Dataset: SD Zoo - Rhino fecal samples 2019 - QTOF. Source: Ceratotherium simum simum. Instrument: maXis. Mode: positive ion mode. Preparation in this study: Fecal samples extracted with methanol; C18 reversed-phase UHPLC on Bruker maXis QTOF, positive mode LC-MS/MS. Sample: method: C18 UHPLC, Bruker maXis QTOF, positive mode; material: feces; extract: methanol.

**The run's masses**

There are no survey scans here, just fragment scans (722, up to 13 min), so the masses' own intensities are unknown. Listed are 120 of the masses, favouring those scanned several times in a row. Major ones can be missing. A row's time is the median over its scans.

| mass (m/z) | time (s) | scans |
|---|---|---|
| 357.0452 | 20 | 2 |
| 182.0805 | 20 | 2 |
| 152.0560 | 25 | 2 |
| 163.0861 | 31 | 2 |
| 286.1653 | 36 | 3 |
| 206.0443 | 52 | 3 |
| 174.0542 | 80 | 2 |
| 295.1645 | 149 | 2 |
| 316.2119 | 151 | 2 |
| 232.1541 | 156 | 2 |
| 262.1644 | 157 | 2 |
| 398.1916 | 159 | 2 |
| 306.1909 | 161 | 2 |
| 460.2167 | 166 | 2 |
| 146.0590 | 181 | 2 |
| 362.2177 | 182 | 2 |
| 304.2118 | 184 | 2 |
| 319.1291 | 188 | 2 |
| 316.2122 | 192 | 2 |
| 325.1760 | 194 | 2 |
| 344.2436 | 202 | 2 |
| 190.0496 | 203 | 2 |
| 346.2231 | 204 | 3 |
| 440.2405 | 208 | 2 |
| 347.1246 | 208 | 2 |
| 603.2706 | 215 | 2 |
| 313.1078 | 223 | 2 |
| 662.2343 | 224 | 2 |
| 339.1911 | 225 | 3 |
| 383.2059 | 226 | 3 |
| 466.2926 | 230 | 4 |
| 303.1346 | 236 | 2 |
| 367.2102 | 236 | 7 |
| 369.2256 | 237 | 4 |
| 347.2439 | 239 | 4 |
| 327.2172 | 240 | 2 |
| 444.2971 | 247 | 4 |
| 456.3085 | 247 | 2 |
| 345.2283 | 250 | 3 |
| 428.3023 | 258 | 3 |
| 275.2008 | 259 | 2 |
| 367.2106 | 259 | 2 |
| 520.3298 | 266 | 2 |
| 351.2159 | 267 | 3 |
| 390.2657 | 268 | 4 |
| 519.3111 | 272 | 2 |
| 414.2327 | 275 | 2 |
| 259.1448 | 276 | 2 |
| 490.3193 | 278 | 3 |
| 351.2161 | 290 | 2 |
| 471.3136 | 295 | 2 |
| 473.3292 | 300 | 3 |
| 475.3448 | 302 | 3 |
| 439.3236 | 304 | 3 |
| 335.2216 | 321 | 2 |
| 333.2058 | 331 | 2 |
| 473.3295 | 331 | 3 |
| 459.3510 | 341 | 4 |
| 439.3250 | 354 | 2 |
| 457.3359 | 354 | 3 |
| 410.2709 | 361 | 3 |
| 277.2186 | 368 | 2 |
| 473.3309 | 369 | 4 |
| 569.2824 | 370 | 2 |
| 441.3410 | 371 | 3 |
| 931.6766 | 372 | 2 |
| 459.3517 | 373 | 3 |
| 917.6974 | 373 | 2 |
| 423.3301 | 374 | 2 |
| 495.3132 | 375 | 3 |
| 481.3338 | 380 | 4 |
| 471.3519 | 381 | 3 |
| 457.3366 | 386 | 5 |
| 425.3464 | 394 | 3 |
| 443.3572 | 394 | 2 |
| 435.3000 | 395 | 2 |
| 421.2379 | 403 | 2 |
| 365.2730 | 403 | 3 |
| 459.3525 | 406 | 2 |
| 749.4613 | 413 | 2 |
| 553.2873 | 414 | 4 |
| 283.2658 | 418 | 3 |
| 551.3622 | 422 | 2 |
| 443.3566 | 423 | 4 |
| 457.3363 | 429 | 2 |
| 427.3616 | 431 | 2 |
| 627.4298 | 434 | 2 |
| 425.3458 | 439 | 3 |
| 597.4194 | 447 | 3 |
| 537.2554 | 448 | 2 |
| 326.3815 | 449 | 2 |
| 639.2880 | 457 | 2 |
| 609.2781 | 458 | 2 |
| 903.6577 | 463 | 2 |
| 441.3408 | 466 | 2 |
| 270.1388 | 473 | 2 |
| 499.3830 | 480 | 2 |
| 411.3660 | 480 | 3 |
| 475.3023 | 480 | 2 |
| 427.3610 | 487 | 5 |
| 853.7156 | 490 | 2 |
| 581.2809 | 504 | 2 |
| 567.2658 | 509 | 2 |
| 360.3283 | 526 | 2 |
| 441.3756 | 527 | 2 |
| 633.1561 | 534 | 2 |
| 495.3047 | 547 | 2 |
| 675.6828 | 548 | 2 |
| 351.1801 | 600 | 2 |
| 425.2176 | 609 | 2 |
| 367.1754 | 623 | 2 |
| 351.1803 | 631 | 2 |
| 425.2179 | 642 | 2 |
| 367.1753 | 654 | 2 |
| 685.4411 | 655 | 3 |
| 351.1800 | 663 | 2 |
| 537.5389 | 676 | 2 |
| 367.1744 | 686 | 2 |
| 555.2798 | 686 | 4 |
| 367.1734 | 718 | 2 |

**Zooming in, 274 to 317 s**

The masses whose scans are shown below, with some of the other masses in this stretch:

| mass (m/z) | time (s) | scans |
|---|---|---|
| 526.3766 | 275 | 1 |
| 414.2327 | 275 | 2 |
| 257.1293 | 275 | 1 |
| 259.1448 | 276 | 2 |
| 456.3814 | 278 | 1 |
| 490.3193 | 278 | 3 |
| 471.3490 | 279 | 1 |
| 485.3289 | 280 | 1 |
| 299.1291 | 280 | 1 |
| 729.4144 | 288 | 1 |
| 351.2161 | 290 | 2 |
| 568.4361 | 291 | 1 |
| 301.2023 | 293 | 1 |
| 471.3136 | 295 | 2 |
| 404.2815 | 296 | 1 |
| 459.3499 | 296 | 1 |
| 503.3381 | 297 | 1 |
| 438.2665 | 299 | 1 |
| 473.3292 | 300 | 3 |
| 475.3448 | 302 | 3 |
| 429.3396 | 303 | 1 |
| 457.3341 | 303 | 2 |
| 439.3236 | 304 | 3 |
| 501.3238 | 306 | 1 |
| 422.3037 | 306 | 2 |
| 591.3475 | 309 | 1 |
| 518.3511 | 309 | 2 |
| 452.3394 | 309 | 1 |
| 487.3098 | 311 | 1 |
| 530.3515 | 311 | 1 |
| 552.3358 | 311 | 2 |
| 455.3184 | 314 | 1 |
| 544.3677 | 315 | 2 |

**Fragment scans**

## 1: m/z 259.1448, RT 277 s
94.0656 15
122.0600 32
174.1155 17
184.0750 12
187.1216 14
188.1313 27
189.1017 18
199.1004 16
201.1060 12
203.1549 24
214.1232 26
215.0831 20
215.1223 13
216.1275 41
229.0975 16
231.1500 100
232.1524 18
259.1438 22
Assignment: Likely formula C15H18N2O2 ([M+H]+, ion C15H19N2O2+). This scan alone may not settle the call.
Fragment ions:
- 259.1438 = C15H19N2O2+ (precursor)
- 231.1500 = C14H19N2O+ (CO lost)
- 229.0975 = C13H13N2O2+ (C2H6 lost)
- 215.0831 = C12H11N2O2+ (C3H8 lost)
- 214.1232 = C14H16NO+ (CH3NO lost)
- 203.1549 = C13H19N2+ (C2O2 lost)
- 189.1017 = C11H13N2O+ (C4H6O lost)
- 187.1216 = C12H15N2+ (C3H4O2 lost)
- 184.0750 = C12H10NO+ (C3H9NO lost)
- 122.0600 = C7H8NO+ (C8H11NO lost)
- 94.0656 = C6H8N+ (C9H11NO2 lost)
Possible structures for C15H18N2O2 [M+H]+ (probability):
- CCC1=C(C)C(=O)NC1=Cc1[nH]c(C=O)c(C)c1C 0.10
- not listed 0.90

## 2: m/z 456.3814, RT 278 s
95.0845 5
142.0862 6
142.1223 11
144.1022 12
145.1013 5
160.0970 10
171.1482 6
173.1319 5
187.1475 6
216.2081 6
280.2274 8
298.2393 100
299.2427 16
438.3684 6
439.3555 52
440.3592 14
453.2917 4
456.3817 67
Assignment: Likely formula C25H49N3O4 ([M+H]+, ion C25H50N3O4+). Class: Fatty Acyls.
Fragment ions:
- 456.3817 = C25H50N3O4+ (precursor)
- 439.3555 = C25H47N2O4+ (NH3 lost)
- 438.3684 = C25H48N3O3+ (H2O lost)
- 298.2393 = C17H32NO3+ (C8H18N2O lost)
- 280.2274 = C17H30NO2+ (C8H20N2O2 lost)
- 187.1475 = C14H19+
- 173.1319 = C13H17+
- 171.1482 = C9H19N2O+
- 160.0970 = C7H14NO3+
- 145.1013 = C11H13+
- 144.1022 = C7H14NO2+
- 142.1223 = C8H16NO+
- 142.0862 = C7H12NO2+
- 95.0845 = C7H11+

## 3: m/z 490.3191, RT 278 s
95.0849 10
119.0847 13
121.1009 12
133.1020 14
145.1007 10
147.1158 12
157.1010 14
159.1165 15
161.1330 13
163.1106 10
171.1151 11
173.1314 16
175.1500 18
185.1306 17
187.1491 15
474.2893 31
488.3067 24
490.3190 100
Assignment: Tentative composition C28H44NO6+. This scan alone may not settle the call.
Fragment ions:
- 490.3190 = C28H44NO6+ (precursor)
- 187.1491 = C14H19+
- 185.1306 = C14H17+
- 173.1314 = C13H17+
- 171.1151 = C13H15+
- 163.1106 = C11H15O+
- 161.1330 = C12H17+
- 159.1165 = C12H15+
- 157.1010 = C12H13+
- 147.1158 = C11H15+
- 145.1007 = C11H13+
- 133.1020 = C10H13+
- 121.1009 = C9H13+
- 119.0847 = C9H11+
- 95.0849 = C7H11+

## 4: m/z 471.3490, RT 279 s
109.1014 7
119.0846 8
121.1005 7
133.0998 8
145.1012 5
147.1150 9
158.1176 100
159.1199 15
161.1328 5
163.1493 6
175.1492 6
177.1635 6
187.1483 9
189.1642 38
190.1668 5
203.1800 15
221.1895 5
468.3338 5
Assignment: Likely formula C30H46O4 ([M+H]+, ion C30H47O4+). Some main peaks are unassigned, so the spectrum may be mixed.

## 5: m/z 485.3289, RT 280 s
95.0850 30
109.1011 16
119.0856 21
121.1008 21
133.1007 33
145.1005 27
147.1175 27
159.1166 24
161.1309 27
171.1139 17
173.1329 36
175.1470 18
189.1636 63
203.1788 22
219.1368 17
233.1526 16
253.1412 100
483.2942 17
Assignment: Candidate ion formulas, none certain: C27H49O5S+, score 0.20; C30H45O5+, score 0.11. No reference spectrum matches.

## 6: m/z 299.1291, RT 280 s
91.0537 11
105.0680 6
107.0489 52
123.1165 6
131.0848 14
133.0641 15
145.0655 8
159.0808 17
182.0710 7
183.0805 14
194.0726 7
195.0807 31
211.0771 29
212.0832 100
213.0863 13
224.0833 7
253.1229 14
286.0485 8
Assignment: Neutral losses: CH2O2 to 253.1229. Candidate ion formulas, none certain: C18H19O4+, score 0.72. Top candidate: [M+H]+ of C18H18O4. Under C18H19O4+: fragment formulas: 253.1229 C17H17O2+, 211.0771 C14H11O2+, 195.0807 C14H11O+, 183.0805 C13H11O+, 159.0808 C11H11O+, 145.0655 C10H9O+, 133.0641 C9H9O+, 131.0848 C10H11+, 107.0489 C7H7O+, 105.0680 C8H9+, 91.0537 C7H7+. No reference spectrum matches.

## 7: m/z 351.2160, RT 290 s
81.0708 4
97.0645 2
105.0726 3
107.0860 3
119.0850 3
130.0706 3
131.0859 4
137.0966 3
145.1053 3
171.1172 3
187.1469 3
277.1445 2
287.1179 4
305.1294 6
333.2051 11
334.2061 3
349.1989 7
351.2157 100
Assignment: Tentative composition C20H31O5+.
Fragment ions:
- 351.2157 = C20H31O5+ (precursor)
- 333.2051 = C20H29O4+ (H2O lost)
- 277.1445 = C16H21O4+ (C4H10O lost)
- 187.1469 = C14H19+ (C6H12O5 lost)
- 171.1172 = C13H15+ (C7H16O5 lost)
- 137.0966 = C9H13O+
- 131.0859 = C10H11+
- 119.0850 = C9H11+
- 107.0860 = C8H11+
- 97.0645 = C6H9O+
- 81.0708 = C6H9+

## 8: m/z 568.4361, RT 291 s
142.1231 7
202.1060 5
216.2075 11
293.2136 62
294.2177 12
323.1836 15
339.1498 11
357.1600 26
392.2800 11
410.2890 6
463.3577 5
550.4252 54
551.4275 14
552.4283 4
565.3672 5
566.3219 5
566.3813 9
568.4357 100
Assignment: Neutral losses: H2O to 550.4252. Formula: undetermined. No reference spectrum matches.

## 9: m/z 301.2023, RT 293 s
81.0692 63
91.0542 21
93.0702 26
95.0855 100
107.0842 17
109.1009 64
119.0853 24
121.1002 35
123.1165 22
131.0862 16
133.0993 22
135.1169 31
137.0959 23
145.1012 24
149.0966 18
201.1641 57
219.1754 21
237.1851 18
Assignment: Likely formula C16H28O5 ([M+H]+, ion C16H29O5+).
Fragment ions:
- 237.1851 = C15H25O2+ (CH2O2 + H2O lost)
- 219.1754 = C15H23O+
- 201.1641 = C15H21+
- 149.0966 = C10H13O+
- 145.1012 = C11H13+
- 137.0959 = C9H13O+ (C7H16O4 lost)
- 135.1169 = C10H15+ (C6H14O5 lost)
- 133.0993 = C10H13+
- 131.0862 = C10H11+
- 123.1165 = C9H15+ (C7H14O5 lost)
- 121.1002 = C9H13+ (C7H16O5 lost)
- 119.0853 = C9H11+
- 109.1009 = C8H13+ (C8H16O5 lost)
- 107.0842 = C8H11+ (C8H18O5 lost)
- 95.0855 = C7H11+
- 93.0702 = C7H9+
- 91.0542 = C7H7+
- 81.0692 = C6H9+

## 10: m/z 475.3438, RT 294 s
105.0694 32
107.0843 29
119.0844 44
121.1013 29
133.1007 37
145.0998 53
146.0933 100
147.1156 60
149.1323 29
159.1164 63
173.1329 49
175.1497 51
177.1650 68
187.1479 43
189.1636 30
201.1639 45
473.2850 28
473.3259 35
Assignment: Likely formula C29H46O5 ([M+H]+, ion C29H47O5+).
Fragment ions:
- 201.1639 = C15H21+
- 189.1636 = C14H21+
- 187.1479 = C14H19+
- 177.1650 = C13H21+
- 173.1329 = C13H17+
- 159.1164 = C12H15+
- 149.1323 = C11H17+
- 147.1156 = C11H15+
- 145.0998 = C11H13+
- 133.1007 = C10H13+
- 121.1013 = C9H13+
- 119.0844 = C9H11+
- 107.0843 = C8H11+
- 105.0694 = C8H9+

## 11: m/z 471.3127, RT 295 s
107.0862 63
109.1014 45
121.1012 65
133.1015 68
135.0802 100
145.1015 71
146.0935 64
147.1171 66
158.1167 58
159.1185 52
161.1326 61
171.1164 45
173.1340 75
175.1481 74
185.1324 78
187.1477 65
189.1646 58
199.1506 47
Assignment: Tentative composition C29H43O5+. This scan alone may not settle the call.
Fragment ions:
- 189.1646 = C14H21+
- 187.1477 = C14H19+
- 185.1324 = C14H17+
- 175.1481 = C13H19+
- 173.1340 = C13H17+
- 171.1164 = C13H15+
- 161.1326 = C12H17+
- 147.1171 = C11H15+
- 145.1015 = C11H13+
- 135.0802 = C9H11O+
- 133.1015 = C10H13+
- 121.1012 = C9H13+
- 109.1014 = C8H13+
- 107.0862 = C8H11+

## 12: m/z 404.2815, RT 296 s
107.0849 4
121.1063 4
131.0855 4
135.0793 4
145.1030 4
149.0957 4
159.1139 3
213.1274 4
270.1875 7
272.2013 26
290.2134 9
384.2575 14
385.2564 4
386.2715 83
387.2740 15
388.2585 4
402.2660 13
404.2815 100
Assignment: Tentative composition C24H38NO4+. This scan alone may not settle the call.
Fragment ions:
- 404.2815 = C24H38NO4+ (precursor)
- 386.2715 = C24H36NO3+ (H2O lost)
- 290.2134 = C18H28NO2+ (C6H10O2 lost)
- 272.2013 = C18H26NO+ (C6H12O3 lost)
- 270.1875 = C18H24NO+ (C6H14O3 lost)
- 213.1274 = C15H17O+ (C9H21NO3 lost)
- 149.0957 = C10H13O+
- 135.0793 = C9H11O+
- 131.0855 = C10H11+
- 107.0849 = C8H11+

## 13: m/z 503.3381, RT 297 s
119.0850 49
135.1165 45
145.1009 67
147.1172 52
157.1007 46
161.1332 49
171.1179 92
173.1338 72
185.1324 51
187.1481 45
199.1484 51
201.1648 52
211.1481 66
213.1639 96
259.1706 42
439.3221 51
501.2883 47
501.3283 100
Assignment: Tentative composition C30H47O6+.
Fragment ions:
- 439.3221 = C29H43O3+ (CH2O2 + H2O lost)
- 259.1706 = C17H23O2+
- 213.1639 = C16H21+
- 211.1481 = C16H19+
- 201.1648 = C15H21+
- 199.1484 = C15H19+
- 187.1481 = C14H19+
- 185.1324 = C14H17+
- 173.1338 = C13H17+
- 171.1179 = C13H15+
- 161.1332 = C12H17+
- 157.1007 = C12H13+
- 147.1172 = C11H15+
- 145.1009 = C11H13+
- 135.1165 = C10H15+
- 119.0850 = C9H11+

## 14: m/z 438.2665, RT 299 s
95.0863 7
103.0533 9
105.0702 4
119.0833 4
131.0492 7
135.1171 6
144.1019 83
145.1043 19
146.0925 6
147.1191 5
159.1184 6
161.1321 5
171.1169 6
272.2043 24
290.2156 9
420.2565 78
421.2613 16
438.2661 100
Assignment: Tentative composition C27H36NO4+. This scan alone may not settle the call.
Fragment ions:
- 438.2661 = C27H36NO4+ (precursor)
- 420.2565 = C27H34NO3+ (H2O lost)
- 171.1169 = C13H15+
- 161.1321 = C12H17+
- 144.1019 = C7H14NO2+
- 135.1171 = C10H15+
- 131.0492 = C9H7O+
- 119.0833 = C9H11+
- 105.0702 = C8H9+
- 103.0533 = C8H7+
- 95.0863 = C7H11+

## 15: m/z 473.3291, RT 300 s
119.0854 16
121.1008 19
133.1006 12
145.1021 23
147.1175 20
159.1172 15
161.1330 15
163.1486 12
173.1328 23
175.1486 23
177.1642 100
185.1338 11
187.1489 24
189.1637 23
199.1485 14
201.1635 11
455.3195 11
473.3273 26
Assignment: Ion formula C29H45O5+; adduct and structure open.
Fragment ions:
- 473.3273 = C29H45O5+ (precursor)
- 201.1635 = C15H21+
- 199.1485 = C15H19+
- 189.1637 = C14H21+
- 187.1489 = C14H19+
- 185.1338 = C14H17+
- 177.1642 = C13H21+
- 175.1486 = C13H19+
- 173.1328 = C13H17+
- 163.1486 = C12H19+
- 161.1330 = C12H17+
- 159.1172 = C12H15+
- 147.1175 = C11H15+
- 145.1021 = C11H13+
- 133.1006 = C10H13+
- 121.1008 = C9H13+
- 119.0854 = C9H11+

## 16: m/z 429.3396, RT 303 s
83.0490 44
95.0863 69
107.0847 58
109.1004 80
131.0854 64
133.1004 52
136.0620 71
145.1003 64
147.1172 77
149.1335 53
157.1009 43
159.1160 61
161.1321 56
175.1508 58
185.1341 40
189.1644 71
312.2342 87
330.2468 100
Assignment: By mass alone: 149.1335 C11H17+, 95.0863 C7H11+. Formula: undetermined. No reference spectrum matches.

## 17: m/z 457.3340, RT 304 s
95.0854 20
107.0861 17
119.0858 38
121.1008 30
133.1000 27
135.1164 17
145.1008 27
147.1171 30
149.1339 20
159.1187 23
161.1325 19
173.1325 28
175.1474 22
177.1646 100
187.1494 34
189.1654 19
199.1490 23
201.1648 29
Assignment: Elutes with scan 10, and together they fit one molecule, C29H46O5, as [M+H]+ there and [M+H-H2O]+ here. The ion is then C29H45O4+.
Fragment ions:
- 201.1648 = C15H21+
- 199.1490 = C15H19+
- 189.1654 = C14H21+
- 187.1494 = C14H19+
- 177.1646 = C13H21+
- 175.1474 = C13H19+
- 173.1325 = C13H17+
- 161.1325 = C12H17+
- 147.1171 = C11H15+
- 145.1008 = C11H13+
- 135.1164 = C10H15+
- 133.1000 = C10H13+
- 121.1008 = C9H13+
- 119.0858 = C9H11+
- 107.0861 = C8H11+
- 95.0854 = C7H11+
Possible structures for C29H44O4 [M+H]+ (probability):
- CC(C)=CCCC1=C2C(CC3(C)C2CC(O)C2C4(C)CCC(O)C(C)C4CCC23C)OC1=O 0.06
- 30-Norhederagenin, C=C1CCC2(C(=O)O)CCC3(C)C(=CCC4C5(C)CCC(O)C(C)(CO)C5CCC43C)C2C1 0.05
- not listed 0.89

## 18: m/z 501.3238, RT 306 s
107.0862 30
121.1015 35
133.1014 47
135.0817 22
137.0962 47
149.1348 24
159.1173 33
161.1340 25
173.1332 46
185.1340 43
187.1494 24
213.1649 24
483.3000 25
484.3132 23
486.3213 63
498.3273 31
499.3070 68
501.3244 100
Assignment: Tentative composition C30H45O6+. This ion alone may not settle the call.
Fragment ions:
- 501.3244 = C30H45O6+ (precursor)
- 213.1649 = C16H21+
- 187.1494 = C14H19+
- 185.1340 = C14H17+
- 173.1332 = C13H17+
- 159.1173 = C12H15+
- 137.0962 = C9H13O+
- 135.0817 = C9H11O+
- 133.1014 = C10H13+
- 121.1015 = C9H13+
- 107.0862 = C8H11+

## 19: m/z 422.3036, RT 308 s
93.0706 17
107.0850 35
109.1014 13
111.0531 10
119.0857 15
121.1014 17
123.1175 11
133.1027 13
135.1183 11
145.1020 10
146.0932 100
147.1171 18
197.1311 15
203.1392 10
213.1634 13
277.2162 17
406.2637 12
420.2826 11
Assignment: By mass alone: 135.1183 C10H15+, 123.1175 C9H15+, 121.1014 C9H13+, 109.1014 C8H13+, 93.0706 C7H9+. Formula: undetermined. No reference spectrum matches.

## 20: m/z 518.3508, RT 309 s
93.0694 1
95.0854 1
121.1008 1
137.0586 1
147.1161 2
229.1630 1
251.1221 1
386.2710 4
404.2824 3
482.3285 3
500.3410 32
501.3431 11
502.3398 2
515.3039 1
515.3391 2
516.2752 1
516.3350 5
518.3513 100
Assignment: Tentative composition C30H48NO6+. This scan alone may not settle the call.
Fragment ions:
- 518.3513 = C30H48NO6+ (precursor)
- 500.3410 = C30H46NO5+ (H2O lost)
- 482.3285 = C30H44NO4+ (2 H2O lost)
- 404.2824 = C24H38NO4+ (C6H10O2 lost)
- 386.2710 = C24H36NO3+ (C6H12O3 lost)
- 147.1161 = C11H15+
- 137.0586 = C8H9O2+
- 93.0694 = C7H9+

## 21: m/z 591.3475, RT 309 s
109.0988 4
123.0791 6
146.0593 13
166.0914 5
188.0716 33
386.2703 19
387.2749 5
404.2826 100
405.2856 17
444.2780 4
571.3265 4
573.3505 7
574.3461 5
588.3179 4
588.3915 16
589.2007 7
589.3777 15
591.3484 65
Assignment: Tentative composition C35H47N2O6+. This scan alone may not settle the call.
Fragment ions:
- 188.0716 = C11H10NO2+
- 146.0593 = C9H8NO+
- 123.0791 = C8H11O+

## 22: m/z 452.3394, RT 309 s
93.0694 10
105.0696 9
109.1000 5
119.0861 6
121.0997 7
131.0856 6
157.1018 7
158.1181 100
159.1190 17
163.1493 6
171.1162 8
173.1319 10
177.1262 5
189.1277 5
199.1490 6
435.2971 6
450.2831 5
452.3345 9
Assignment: Candidate ion formulas, none certain: C23H50NO5S+, score 0.54; C26H46NO5+, score 0.11. Under C23H50NO5S+: peaks explained: 189.1277 C13H17O+, 177.1262 C12H17O+, 173.1319 C13H17+, 171.1162 C13H15+, 163.1493 C12H19+, 158.1181 C8H16NO2+, 157.1018 C12H13+, 131.0856 C10H11+, 121.0997 C9H13+, 119.0861 C9H11+, 109.1000 C8H13+, 105.0696 C8H9+, 93.0694 C7H9+. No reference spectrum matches.

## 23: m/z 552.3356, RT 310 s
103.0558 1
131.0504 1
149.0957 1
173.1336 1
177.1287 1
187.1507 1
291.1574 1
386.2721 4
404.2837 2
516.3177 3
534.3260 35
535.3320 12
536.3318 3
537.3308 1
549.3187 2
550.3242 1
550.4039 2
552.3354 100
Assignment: Tentative composition C33H46NO6+. This scan alone may not settle the call.

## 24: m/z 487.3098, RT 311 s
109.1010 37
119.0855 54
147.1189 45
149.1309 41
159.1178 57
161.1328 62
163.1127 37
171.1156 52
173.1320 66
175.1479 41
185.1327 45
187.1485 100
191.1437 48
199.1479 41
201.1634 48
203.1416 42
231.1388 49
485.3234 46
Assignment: Ion formula C29H43O6+; adduct and structure open.
Fragment ions:
- 231.1388 = C15H19O2+
- 203.1416 = C14H19O+
- 201.1634 = C15H21+
- 199.1479 = C15H19+
- 191.1437 = C13H19O+
- 187.1485 = C14H19+
- 185.1327 = C14H17+
- 175.1479 = C13H19+
- 173.1320 = C13H17+
- 171.1156 = C13H15+
- 163.1127 = C11H15O+
- 161.1328 = C12H17+
- 159.1178 = C12H15+
- 149.1309 = C11H17+
- 119.0855 = C9H11+
- 109.1010 = C8H13+

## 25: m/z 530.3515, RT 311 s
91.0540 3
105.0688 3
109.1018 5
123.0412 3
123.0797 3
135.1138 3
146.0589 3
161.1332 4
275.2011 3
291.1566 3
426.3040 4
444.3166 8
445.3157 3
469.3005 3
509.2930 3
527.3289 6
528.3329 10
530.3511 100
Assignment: By mass alone: 109.1018 C8H13+. Formula: undetermined. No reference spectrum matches.

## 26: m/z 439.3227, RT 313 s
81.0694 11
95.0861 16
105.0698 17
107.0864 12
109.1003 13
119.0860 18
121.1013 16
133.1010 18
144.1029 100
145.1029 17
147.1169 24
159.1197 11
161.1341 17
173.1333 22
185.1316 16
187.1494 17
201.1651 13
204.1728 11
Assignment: By mass alone: 121.1013 C9H13+, 107.0864 C8H11+, 95.0861 C7H11+. Formula: undetermined. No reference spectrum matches.

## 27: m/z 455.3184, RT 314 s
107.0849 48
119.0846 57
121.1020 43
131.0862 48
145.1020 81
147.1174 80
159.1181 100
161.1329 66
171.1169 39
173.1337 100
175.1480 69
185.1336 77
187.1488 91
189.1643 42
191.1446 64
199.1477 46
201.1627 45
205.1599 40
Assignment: Ion formula C29H43O4+; adduct and structure open.
Fragment ions:
- 205.1599 = C14H21O+
- 201.1627 = C15H21+
- 199.1477 = C15H19+
- 191.1446 = C13H19O+
- 189.1643 = C14H21+
- 187.1488 = C14H19+
- 185.1336 = C14H17+
- 175.1480 = C13H19+
- 173.1337 = C13H17+
- 171.1169 = C13H15+
- 161.1329 = C12H17+
- 159.1181 = C12H15+
- 147.1174 = C11H15+
- 145.1020 = C11H13+
- 131.0862 = C10H11+
- 121.1020 = C9H13+
- 119.0846 = C9H11+
- 107.0849 = C8H11+

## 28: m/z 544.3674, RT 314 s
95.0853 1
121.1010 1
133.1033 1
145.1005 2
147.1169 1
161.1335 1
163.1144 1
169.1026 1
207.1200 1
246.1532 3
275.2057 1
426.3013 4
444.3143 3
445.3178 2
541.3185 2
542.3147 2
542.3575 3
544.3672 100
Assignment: Formula: undetermined. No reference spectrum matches.

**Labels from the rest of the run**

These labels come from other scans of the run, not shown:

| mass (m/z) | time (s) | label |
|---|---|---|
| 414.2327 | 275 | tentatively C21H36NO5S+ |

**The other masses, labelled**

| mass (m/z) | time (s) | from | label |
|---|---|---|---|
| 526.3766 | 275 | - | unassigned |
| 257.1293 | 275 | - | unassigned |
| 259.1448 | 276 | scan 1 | probably C15H18N2O2 [M+H]+ |
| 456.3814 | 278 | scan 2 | probably C25H49N3O4 [M+H]+ |
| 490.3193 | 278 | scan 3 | tentatively C28H44NO6+ |
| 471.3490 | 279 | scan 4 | probably C30H46O4 [M+H]+ (the spectrum may be mixed) |
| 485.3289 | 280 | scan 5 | unassigned |
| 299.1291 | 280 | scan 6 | unassigned |
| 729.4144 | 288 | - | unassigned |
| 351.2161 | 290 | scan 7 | tentatively C20H31O5+ |
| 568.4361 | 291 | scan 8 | unassigned |
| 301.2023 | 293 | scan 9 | probably C16H28O5 [M+H]+ |
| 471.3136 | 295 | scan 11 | tentatively C29H43O5+ |
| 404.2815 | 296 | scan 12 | tentatively C24H38NO4+ |
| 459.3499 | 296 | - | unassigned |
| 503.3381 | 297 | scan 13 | tentatively C30H47O6+ |
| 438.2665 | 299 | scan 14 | tentatively C27H36NO4+ |
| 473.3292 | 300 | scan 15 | C29H45O5+ |
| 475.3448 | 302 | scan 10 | probably C29H46O5 [M+H]+ |
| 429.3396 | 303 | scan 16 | unassigned |
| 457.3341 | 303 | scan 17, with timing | probably [M+H-H2O]+ of the molecule that gives 475.3448 (C29H46O5) |
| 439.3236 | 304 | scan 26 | unassigned |
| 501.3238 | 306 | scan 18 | tentatively C30H45O6+ |
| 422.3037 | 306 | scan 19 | unassigned |
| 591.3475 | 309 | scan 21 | tentatively C35H47N2O6+ |
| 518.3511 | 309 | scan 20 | tentatively C30H48NO6+ |
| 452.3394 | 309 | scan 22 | unassigned |
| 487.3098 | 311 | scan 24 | C29H43O6+ |
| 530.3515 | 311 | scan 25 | unassigned |
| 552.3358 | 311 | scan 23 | tentatively C33H46NO6+ |
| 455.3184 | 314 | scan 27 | C29H43O4+ |
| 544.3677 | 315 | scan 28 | unassigned |

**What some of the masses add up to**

- At 302 s, 2 masses probably come from one molecule, C29H46O5: 475.3448 [M+H]+ and 457.3341 [M+H-H2O]+.